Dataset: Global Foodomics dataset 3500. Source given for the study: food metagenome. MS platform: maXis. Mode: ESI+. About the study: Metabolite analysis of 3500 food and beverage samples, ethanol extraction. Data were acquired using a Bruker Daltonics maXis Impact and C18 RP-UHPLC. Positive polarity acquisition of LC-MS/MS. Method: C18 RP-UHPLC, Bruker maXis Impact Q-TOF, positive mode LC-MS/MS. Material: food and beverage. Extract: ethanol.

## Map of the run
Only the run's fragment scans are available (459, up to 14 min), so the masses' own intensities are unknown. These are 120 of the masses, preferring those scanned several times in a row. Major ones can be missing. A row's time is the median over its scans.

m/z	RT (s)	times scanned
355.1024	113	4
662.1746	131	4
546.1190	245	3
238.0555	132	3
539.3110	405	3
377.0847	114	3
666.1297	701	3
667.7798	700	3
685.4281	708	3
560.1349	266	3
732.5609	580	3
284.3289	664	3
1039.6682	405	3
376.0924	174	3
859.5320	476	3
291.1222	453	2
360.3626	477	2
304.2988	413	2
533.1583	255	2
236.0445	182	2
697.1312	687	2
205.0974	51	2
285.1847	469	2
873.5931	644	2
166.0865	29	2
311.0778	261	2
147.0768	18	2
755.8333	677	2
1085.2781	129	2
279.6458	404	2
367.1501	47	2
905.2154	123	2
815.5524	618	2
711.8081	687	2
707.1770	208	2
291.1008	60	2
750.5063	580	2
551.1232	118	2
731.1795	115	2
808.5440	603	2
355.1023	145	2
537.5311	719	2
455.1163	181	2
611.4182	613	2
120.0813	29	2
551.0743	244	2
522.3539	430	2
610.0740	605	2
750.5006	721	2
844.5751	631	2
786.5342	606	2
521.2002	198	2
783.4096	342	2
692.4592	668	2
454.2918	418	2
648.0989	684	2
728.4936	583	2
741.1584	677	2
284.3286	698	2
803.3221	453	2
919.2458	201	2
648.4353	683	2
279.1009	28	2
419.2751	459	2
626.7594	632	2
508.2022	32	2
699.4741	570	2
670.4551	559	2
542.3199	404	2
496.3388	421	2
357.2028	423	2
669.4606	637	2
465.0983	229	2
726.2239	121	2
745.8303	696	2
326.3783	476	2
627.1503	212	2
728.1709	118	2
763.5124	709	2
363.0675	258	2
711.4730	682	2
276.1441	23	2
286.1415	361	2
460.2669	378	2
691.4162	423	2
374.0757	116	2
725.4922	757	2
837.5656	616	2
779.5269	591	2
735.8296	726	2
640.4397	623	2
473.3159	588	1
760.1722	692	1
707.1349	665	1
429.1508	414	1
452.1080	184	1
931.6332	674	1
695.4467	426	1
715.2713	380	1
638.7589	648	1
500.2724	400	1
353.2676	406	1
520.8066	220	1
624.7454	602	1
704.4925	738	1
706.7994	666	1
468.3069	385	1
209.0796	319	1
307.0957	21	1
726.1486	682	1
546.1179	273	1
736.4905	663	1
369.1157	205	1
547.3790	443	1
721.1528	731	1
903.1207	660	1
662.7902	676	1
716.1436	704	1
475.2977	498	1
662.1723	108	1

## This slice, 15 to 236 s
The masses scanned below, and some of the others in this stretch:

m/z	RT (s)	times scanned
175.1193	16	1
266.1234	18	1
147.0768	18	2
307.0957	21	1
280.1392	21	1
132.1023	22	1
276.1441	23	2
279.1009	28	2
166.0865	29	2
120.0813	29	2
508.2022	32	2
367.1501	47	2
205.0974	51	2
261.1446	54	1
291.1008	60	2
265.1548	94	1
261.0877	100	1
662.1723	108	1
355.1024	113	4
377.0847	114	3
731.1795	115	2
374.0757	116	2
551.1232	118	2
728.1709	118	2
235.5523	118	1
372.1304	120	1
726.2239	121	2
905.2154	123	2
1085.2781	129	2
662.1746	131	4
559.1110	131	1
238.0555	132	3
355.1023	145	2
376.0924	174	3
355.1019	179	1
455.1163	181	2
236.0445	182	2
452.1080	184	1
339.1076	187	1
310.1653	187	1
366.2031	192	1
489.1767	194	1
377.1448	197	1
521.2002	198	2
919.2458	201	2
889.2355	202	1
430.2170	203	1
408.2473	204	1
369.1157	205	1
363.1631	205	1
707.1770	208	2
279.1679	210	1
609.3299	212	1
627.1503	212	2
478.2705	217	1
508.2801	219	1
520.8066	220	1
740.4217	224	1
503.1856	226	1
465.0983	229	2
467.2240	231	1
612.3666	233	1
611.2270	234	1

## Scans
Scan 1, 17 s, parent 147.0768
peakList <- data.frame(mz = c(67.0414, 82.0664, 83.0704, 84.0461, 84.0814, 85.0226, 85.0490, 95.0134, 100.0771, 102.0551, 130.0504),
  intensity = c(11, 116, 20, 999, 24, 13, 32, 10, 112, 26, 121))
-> Precursor loses NH3 to 130.0504. [M+H]+ of C5H10N2O3, probably Glutamine, NC(=O)CCC(N)C(=O)O. Class: Carboxylic acids and derivatives.
Ranked candidates for C5H10N2O3 [M+H]+:
- Glutamine, NC(=O)CCC(N)C(=O)O, p=87%
- other, p=13%

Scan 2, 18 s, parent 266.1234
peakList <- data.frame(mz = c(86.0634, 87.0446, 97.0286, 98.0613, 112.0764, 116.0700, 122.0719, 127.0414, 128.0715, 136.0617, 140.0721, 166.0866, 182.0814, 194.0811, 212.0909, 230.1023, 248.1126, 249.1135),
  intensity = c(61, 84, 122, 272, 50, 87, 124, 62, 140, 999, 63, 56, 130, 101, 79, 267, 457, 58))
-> Likely formula C10H19NO7 ([M+H]+, ion C10H20NO7+).
Ranked candidates for C10H19NO7 [M+H]+:
- 1-[(3-carboxypropyl)amino]-1-deoxy-fructofuranose, O=C(O)CCCNCC1(O)OC(CO)C(O)C1O, p=19%
- O=C(O)CCCNCC1(O)OCC(O)C(O)C1O, p=7%
- O=CC(NCCCC(=O)O)C(O)C(O)C(O)CO (in silico), p=4%
- O=C(O)CCCNC1C(O)OC(CO)C(O)C1O, p=4%
- other, p=66%

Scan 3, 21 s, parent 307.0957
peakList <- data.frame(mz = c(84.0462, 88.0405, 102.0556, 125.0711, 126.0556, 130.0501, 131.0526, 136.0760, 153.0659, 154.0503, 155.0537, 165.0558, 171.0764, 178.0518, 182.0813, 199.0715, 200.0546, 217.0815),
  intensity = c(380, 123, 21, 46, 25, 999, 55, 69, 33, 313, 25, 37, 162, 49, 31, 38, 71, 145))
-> Composition C11H19N2O6S+; not identified further. Class: Carboxylic acids and derivatives.
Ranked candidates for C11H18N2O6S [M+H]+:
- Glutamyl-S-(C3H5)-Cysteine sulfoxide, CC=C[S+]([O-])CC(NC(=O)CCC(N)C(=O)O)C(=O)O, p=26%
- other, p=74%

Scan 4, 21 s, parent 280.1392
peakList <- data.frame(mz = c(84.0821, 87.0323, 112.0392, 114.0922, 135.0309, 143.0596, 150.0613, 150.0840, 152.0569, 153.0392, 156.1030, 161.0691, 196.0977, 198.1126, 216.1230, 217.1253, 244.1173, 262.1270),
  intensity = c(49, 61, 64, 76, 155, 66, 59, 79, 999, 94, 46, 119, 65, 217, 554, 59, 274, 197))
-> Precursor loses 2 H2O to 244.1173, CH2O2 + H2O to 216.1230. Likely formula C11H21NO7 ([M+H]+, ion C11H22NO7+). This scan alone may not settle the call.
Ranked candidates for C11H21NO7 [M+H]+:
- N-(1-Deoxy-1-fructosyl)valine, CC(C)C(NCC1(O)OC(CO)C(O)C1O)C(=O)O, p=7%
- CC(C)C(NCC(=O)C(O)C(O)C(O)CO)C(=O)O, p=6%
- N-(1-deoxy-fructopyranos-1-yl)-valine betaine, CC(C)C(NCC1(O)OCC(O)C(O)C1O)C(=O)O, p=5%
- other, p=82%

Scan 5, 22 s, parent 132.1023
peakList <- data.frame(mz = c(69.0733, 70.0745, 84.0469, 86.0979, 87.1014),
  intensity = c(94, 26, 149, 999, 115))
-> Precursor loses CH2O2 to 86.0979. [M+H]+ of C6H13NO2; probably Isoleucine, CCC(C)C(N)C(=O)O or a near isomer. Class: Carboxylic acids and derivatives. This scan alone may not settle the call.

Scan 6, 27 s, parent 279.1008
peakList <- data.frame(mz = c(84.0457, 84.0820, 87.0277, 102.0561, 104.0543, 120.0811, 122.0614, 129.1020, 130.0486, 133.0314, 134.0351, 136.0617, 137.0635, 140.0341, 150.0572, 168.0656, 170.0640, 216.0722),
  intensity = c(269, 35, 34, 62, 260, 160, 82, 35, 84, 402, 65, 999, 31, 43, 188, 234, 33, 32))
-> Precursor loses C5H7NO3 to 150.0572. Tentatively gamma-Glutamylmethionine, CSCCC(NC(=O)CCC(N)C(=O)O)C(=O)O (C10H18N2O5S, [M+H]+). Class: Carboxylic acids and derivatives.
Ranked candidates for C10H18N2O5S [M+H]+:
- gamma-Glutamylmethionine, CSCCC(NC(=O)CCC(N)C(=O)O)C(=O)O, p=57%
- other, p=43%

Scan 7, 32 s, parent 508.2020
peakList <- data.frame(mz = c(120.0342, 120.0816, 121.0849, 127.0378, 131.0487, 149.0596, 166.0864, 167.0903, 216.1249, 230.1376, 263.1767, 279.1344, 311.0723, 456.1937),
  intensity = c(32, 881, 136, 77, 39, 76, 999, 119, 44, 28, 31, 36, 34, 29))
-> Best ion formula, uncertain: C21H34NO13+. This ion alone may not settle the call.

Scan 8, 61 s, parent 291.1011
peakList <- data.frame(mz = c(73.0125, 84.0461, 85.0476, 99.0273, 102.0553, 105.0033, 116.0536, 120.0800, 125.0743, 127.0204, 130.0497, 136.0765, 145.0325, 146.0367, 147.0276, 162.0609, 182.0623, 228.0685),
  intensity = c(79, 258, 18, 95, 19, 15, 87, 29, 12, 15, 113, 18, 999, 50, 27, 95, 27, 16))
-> Tentatively CC=CSCC(NC(=O)CCC(N)C(=O)O)C(=O)O (C11H18N2O5S, [M+H]+). Class: Carboxylic acids and derivatives.
Ranked candidates for C11H18N2O5S [M+H]+:
- CC=CSCC(NC(=O)CCC(N)C(=O)O)C(=O)O, p=64%
- other, p=36%

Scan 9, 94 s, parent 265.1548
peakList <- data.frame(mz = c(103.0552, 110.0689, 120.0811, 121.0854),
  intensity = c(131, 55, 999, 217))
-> [M+H]+ of C14H20N2O3; a weak lead is Phenylalanylvaline, CC(C)C(NC(=O)C(N)Cc1ccccc1)C(=O)O or something close to it. Class: Carboxylic acids and derivatives.

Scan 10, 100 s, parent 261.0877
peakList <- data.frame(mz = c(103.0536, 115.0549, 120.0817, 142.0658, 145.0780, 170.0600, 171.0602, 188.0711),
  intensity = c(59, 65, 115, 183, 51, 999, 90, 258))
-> Tentatively O=C(O)C1Cc2c([nH]c3ccccc23)C(C(=O)O)N1 (C13H12N2O4, [M+H]+).
Ranked candidates for C13H12N2O4 [M+H]+:
- O=C(O)C1Cc2c([nH]c3ccccc23)C(C(=O)O)N1, p=59%
- other, p=41%

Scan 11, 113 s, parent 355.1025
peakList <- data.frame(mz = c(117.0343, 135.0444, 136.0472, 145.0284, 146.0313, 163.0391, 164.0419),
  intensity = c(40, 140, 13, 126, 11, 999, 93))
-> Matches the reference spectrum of Chlorogenic Acid. Formula C16H18O9, ion [M+H]+, structure c1c(C=CC(=O)OC2CC(O)(C(=O)O)CC(O)C2O)ccc(O)c1O. The spectrum does not separate it from Cryptochlorogenic acid (O=C(C=Cc1ccc(O)c(O)c1)OC1C(O)CC(O)(C(=O)O)CC1O).

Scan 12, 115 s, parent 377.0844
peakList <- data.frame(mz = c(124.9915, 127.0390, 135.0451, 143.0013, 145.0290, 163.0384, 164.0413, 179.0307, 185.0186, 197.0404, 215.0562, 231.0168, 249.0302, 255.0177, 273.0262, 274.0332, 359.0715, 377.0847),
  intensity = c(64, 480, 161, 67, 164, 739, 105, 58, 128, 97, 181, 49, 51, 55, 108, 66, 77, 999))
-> Elutes with scan 11, and together they fit one molecule, C16H18O9, as [M+H]+ there and [M+Na]+ here. [M+Na]+ of C16H18O9; probably Chlorogenic Acid, O=C(C=Cc1ccc(O)c(O)c1)OC1CC(O)(C(=O)O)CC(O)C1O or a near isomer.
Ranked candidates for C16H18O9 [M+Na]+:
- Chlorogenic Acid, O=C(C=Cc1ccc(O)c(O)c1)OC1CC(O)(C(=O)O)CC(O)C1O, p=22%
- 1-Caffeoylquinic acid, O=C(C=Cc1ccc(O)c(O)c1)OC1(C(=O)O)CC(O)C(O)C(O)C1, p=8%
- Cryptochlorogenic acid, O=C(C=Cc1ccc(O)c(O)c1)OC1C(O)CC(O)(C(=O)O)CC1O, p=8%
- O=C(C=Cc1ccc(O)c(O)c1)OC1CC(O)C(C(=O)O)C(O)C1O, p=6%
- O=C(C=Cc1ccc(O)c(O)c1)OC(=O)C1(O)CC(O)C(O)C(O)C1, p=6%
- other, p=50%

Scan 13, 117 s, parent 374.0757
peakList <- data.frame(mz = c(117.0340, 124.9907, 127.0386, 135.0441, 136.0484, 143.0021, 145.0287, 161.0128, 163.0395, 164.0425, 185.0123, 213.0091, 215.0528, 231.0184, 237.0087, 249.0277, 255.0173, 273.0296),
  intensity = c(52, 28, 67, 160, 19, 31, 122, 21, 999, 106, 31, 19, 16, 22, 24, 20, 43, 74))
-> No confident match or formula.

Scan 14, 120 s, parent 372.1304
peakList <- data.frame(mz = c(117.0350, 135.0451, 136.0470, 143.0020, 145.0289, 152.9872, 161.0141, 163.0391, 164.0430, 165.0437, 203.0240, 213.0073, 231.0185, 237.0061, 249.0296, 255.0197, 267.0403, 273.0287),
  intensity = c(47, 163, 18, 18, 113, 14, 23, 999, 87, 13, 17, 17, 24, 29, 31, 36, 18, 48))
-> Likely formula C16H18O9 ([M+NH4]+, ion C16H22NO9+). Class: Cinnamic acids and derivatives.

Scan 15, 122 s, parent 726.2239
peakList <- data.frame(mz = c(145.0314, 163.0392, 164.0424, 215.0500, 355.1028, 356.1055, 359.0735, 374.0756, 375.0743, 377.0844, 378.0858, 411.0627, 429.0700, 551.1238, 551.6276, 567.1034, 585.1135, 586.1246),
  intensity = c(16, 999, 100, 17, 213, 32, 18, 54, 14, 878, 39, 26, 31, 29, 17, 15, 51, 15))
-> Appears at about the same time as scan 14, and together they fit one molecule, C16H18O9, as [M+NH4]+ there and [2M+NH4]+ here. Tentatively Chlorogenic Acid, O=C(C=Cc1ccc(O)c(O)c1)OC1CC(O)(C(=O)O)CC(O)C1O (C16H18O9, [2M+NH4]+). This ion alone may not settle the call.

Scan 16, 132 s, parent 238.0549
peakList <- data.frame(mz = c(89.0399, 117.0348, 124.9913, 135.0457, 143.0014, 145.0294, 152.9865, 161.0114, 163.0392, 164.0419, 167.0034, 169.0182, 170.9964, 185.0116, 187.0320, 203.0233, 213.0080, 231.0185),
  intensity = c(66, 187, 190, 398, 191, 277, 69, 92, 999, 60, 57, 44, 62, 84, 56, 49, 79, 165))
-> Probably not a sample metabolite as such: calcium adduct ion, CaC7H18O4S+.

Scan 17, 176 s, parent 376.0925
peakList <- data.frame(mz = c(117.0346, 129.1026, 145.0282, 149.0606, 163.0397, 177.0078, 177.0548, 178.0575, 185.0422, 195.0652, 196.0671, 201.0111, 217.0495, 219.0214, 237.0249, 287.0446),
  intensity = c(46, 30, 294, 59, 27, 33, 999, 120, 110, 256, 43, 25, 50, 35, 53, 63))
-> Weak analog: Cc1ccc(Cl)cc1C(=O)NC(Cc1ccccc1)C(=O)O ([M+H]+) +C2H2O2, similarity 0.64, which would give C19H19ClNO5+.

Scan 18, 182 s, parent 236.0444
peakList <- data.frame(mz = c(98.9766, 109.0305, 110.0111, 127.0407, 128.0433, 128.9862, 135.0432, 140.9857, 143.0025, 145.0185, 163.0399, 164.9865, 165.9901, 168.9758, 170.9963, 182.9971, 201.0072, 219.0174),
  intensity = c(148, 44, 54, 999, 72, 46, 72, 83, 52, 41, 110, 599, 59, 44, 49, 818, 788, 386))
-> Precursor loses NH3 to 219.0174, H2O + NH3 to 201.0072.

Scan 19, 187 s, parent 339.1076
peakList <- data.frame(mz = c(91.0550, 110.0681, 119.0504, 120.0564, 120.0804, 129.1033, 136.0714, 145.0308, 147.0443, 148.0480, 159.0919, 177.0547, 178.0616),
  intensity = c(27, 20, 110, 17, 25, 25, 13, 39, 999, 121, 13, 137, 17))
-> Likely formula C16H18O8 ([M+H]+, ion C16H19O8+).
Ranked candidates for C16H18O8 [M+H]+:
- 4-P-Coumaroylquinic acid, O=C(C=Cc1ccc(O)cc1)OC1C(O)CC(O)(C(=O)O)CC1O, p=6%
- O=C(C=Cc1ccc(O)cc1)OC1CC(O)(C(=O)O)CC(O)C1O, p=6%
- other, p=88%

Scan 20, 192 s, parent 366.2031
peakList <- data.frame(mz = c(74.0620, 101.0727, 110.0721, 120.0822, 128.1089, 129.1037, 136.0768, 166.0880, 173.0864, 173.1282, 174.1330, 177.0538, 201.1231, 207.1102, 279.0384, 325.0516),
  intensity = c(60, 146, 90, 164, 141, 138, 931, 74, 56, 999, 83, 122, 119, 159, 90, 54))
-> Likely formula C18H27N3O5 ([M+H]+, ion C18H28N3O5+).

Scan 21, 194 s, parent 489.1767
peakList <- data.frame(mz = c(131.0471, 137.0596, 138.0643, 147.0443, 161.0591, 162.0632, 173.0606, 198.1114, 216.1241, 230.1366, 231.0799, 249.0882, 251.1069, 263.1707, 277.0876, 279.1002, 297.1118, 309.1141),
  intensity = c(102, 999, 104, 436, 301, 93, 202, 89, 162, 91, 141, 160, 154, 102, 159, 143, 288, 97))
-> Composition C25H29O10+; not identified further.

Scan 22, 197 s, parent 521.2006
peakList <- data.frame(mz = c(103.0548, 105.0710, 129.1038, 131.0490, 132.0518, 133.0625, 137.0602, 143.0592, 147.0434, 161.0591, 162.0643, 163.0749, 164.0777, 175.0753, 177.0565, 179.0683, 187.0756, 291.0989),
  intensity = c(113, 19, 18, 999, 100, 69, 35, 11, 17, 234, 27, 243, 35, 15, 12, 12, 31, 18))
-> Composition C26H33O11+; not identified further.

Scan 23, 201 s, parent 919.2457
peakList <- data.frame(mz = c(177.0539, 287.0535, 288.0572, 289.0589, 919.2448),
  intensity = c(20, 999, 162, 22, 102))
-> [M]+ of C42H47O23; a weak lead is COc1cc(C=CC(=O)OCC2OC(Oc3cc4c(OC5OC(CO)C(O)C(O)C5O)cc(O)cc4[o+]c3-c3ccc(O)c(O)c3)C(OC3OCC(O)C(O)C3O)C(O)C2O)ccc1O or something close to it. Class: Flavonoids.
Ranked candidates for C42H47O23 [M]+:
- COc1cc(C=CC(=O)OCC2OC(Oc3cc4c(OC5OC(CO)C(O)C(O)C5O)cc(O)cc4[o+]c3-c3ccc(O)c(O)c3)C(OC3OCC(O)C(O)C3O)C(O)C2O)ccc1O, p=14%
- COc1cc(C=CC(=O)OCC2OC(OCC3OC(Oc4cc5c(O)cc(O)cc5[o+]c4-c4ccc(O)c(O)c4)C(OCC4OC(O)C(O)C4O)C(O)C3O)C(O)C(O)C2O)ccc1O, p=8%
- Cyanidin 3-xylosyl(feruloylglucosyl)galactoside, COc1cc(C=CC(=O)OCC2OC(OCC3OC(Oc4cc5c(O)cc(O)cc5[o+]c4-c4ccc(O)c(O)c4)C(OC4OCC(O)C(O)C4O)C(O)C3O)C(O)C(O)C2O)ccc1O, p=7%
- other, p=71%

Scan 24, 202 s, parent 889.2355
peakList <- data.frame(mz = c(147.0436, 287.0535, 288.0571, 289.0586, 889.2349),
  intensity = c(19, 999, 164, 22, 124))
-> Likely formula C41H45O22 ([M]+, ion C41H45O22+). Class: Flavonoids.
Ranked candidates for C41H45O22 [M]+:
- Cyanidin 3-[6-(6-p-coumarylglucosyl)-2-xylosylgalactoside], O=C(C=Cc1ccc(O)cc1)OCC1OC(OCC2OC(Oc3cc4c(O)cc(O)cc4[o+]c3-c3ccc(O)c(O)c3)C(OC3OCC(O)C(O)C3O)C(O)C2O)C(O)C(O)C1O, p=10%
- O=C(C=Cc1ccc(O)cc1)OCC1OC(OCC2OC(Oc3cc4c(O)cc(O)cc4[o+]c3-c3ccc(O)c(O)c3)C(OCC3OC(O)C(O)C3O)C(O)C2O)C(O)C(O)C1O, p=5%
- O=C(C=Cc1ccc(O)cc1)OCC1OC(Oc2cc3c(OC4OC(CO)C(O)C(O)C4O)cc(O)cc3[o+]c2-c2ccc(O)c(O)c2)C(OC2OCC(O)C(O)C2O)C(O)C1O, p=3%
- other, p=82%

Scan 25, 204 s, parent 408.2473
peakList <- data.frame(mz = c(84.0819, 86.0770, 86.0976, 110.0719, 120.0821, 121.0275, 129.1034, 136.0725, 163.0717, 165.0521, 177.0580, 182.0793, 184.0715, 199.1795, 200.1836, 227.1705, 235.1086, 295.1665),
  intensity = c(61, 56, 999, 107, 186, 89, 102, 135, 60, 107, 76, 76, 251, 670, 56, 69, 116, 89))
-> [M+H]+ of C21H33N3O5; probably Leu-Leu-Tyr, CC(C)CC(N)C(=O)NC(CC(C)C)C(=O)NC(Cc1ccc(O)cc1)C(=O)O or a near isomer.
Ranked candidates for C21H33N3O5 [M+H]+:
- Leu-Leu-Tyr, CC(C)CC(N)C(=O)NC(CC(C)C)C(=O)NC(Cc1ccc(O)cc1)C(=O)O, p=7%
- Leu-Ile-Tyr, CCC(C)C(NC(=O)C(N)CC(C)C)C(=O)NC(Cc1ccc(O)cc1)C(=O)O, p=5%
- Ile-Leu-Tyr, CCC(C)C(N)C(=O)NC(CC(C)C)C(=O)NC(Cc1ccc(O)cc1)C(=O)O, p=3%
- other, p=85%

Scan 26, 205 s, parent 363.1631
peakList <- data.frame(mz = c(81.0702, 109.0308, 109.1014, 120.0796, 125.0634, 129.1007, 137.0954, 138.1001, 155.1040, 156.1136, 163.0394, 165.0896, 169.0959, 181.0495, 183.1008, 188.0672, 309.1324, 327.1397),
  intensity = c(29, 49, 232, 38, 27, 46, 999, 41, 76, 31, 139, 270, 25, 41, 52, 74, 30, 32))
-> Composition C16H27O9+; not identified further.

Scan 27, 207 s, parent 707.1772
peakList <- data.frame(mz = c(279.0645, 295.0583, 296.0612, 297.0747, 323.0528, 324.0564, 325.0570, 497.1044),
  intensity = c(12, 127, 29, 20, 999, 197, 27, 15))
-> Best ion formula, uncertain: C32H35O18+.

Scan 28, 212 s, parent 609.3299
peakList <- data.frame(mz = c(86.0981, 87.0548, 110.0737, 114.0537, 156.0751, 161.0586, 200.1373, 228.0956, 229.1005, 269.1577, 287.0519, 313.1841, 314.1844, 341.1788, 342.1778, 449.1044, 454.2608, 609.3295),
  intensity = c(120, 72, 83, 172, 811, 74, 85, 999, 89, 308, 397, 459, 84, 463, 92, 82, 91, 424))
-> Fragments with one fitting formula: 87.0548 C3H7N2O+, 86.0981 C5H12N+.

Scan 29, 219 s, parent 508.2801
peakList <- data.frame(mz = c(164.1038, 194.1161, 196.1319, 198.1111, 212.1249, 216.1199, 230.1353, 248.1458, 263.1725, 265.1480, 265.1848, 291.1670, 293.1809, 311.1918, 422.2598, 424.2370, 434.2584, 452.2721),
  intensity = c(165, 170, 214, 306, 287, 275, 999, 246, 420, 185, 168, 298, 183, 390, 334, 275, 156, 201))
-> Likely formula C24H37N5O7 ([M+H]+, ion C24H38N5O7+). This scan alone may not settle the call.
Ranked candidates for C24H37N5O7 [M+H]+:
- CC(C)CC(NC(=O)C(C)N)C(=O)NCC(=O)NC(C(=O)NC(Cc1ccccc1)C(=O)O)C(C)O (in silico), p=11%
- other, p=89%

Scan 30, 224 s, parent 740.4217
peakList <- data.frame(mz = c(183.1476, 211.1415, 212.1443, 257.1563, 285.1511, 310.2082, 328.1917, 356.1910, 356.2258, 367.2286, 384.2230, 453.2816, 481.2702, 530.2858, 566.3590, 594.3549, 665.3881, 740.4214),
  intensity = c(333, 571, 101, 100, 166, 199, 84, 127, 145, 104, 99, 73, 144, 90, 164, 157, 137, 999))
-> Precursor loses C2H5NO2 to 665.3881. Best ion formula, uncertain: C33H58N9O10+. This scan alone may not settle the call.

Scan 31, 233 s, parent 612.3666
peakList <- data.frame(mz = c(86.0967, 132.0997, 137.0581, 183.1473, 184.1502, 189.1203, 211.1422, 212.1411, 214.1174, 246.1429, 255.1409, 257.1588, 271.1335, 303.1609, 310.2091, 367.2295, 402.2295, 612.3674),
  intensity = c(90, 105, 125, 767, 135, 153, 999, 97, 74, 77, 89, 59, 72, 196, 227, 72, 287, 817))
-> Fragments with one fitting formula: 86.0967 C5H12N+.

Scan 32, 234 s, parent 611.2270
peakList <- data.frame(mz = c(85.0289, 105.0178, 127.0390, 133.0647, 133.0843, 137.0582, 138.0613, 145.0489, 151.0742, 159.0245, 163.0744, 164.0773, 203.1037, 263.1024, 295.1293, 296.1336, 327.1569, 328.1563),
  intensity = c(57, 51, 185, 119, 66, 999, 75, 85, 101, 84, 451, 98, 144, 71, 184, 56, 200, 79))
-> Likely formula C29H38O14 ([M+H]+, ion C29H39O14+).
Ranked candidates for C29H38O14 [M+H]+:
- COc1cc(CC(CO)C(COC2OC(COC(=O)CC(=O)O)C(O)C(O)C2O)Cc2ccc(O)c(OC)c2)ccc1O (in silico), p=18%
- other, p=82%

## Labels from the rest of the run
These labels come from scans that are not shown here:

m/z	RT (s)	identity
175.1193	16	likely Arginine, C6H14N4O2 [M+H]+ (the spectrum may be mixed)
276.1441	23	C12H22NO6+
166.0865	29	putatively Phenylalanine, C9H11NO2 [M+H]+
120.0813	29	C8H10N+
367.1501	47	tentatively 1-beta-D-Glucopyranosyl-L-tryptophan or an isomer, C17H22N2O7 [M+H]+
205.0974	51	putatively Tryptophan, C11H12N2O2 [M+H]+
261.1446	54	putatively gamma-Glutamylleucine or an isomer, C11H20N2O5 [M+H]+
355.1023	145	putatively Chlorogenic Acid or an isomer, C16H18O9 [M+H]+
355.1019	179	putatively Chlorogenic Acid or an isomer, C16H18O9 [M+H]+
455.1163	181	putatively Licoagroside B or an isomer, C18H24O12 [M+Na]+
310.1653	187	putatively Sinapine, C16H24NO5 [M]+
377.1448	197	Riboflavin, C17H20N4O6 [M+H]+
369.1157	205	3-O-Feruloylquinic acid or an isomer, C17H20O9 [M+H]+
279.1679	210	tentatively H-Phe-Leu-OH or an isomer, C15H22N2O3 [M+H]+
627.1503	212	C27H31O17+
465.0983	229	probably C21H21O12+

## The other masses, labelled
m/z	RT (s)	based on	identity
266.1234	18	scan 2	probably C10H19NO7 [M+H]+
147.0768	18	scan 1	likely Glutamine, C5H10N2O3 [M+H]+
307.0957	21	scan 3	C11H19N2O6S+
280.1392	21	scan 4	probably C11H21NO7 [M+H]+
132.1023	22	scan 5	likely Isoleucine or an isomer, C6H13NO2 [M+H]+
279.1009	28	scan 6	tentatively gamma-Glutamylmethionine, C10H18N2O5S [M+H]+
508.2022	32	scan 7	tentatively C21H34NO13+
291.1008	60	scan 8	tentatively CC=CSCC(NC(=O)CCC(N)C(=O)O)C(=O)O, C11H18N2O5S [M+H]+
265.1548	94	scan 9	tentatively Phenylalanylvaline or an isomer, C14H20N2O3 [M+H]+
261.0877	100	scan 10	tentatively O=C(O)C1Cc2c([nH]c3ccccc23)C(C(=O)O)N1, C13H12N2O4 [M+H]+
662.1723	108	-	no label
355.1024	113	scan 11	putatively Chlorogenic Acid or an isomer, C16H18O9 [M+H]+
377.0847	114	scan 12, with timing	probably [M+Na]+ of the molecule that gives 355.1024 (putatively Chlorogenic Acid or an isomer)
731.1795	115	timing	probably [2M+Na]+ of the molecule that gives 355.1024 (putatively Chlorogenic Acid or an isomer)
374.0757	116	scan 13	no label
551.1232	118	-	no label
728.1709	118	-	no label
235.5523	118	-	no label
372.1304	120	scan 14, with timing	probably [M+NH4]+ of the molecule that gives 726.2239 (tentatively Chlorogenic Acid)
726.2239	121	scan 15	tentatively Chlorogenic Acid, C16H18O9 [2M+NH4]+
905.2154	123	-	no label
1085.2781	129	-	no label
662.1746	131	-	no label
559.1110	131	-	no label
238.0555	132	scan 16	probably a calcium adduct ion
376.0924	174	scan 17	no label
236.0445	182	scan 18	no label
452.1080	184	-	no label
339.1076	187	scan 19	probably C16H18O8 [M+H]+
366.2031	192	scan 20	probably C18H27N3O5 [M+H]+
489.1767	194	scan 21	C25H29O10+
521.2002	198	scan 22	C26H33O11+
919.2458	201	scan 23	tentatively COc1cc(C=CC(=O)OCC2OC(Oc3cc4c(OC5OC(CO)C(O)C(O)C5O)cc(O)cc4[o+]c3-c3ccc(O)c(O)c3)C(OC3OCC(O)C(O)C3O)C(O)C2O)ccc1O or an isomer, C42H47O23 [M]+
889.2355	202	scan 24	probably C41H45O22 [M]+
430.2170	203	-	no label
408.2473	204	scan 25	likely Leu-Leu-Tyr or an isomer, C21H33N3O5 [M+H]+
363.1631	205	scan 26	C16H27O9+
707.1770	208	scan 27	tentatively C32H35O18+
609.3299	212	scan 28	no label
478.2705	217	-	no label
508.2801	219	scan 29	probably C24H37N5O7 [M+H]+
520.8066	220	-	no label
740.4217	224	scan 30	tentatively C33H58N9O10+
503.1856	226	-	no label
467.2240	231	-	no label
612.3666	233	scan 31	no label
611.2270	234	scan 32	probably C29H38O14 [M+H]+

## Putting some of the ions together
- At 113 s, 3 masses probably come from one molecule, putatively Chlorogenic Acid or an isomer (C16H18O9): 355.1024 [M+H]+, 377.0847 [M+Na]+ and 731.1795 [2M+Na]+.
- At 121 s, 2 masses probably come from one molecule, tentatively Chlorogenic Acid (C16H18O9): 726.2239 [2M+NH4]+ and 372.1304 [M+NH4]+.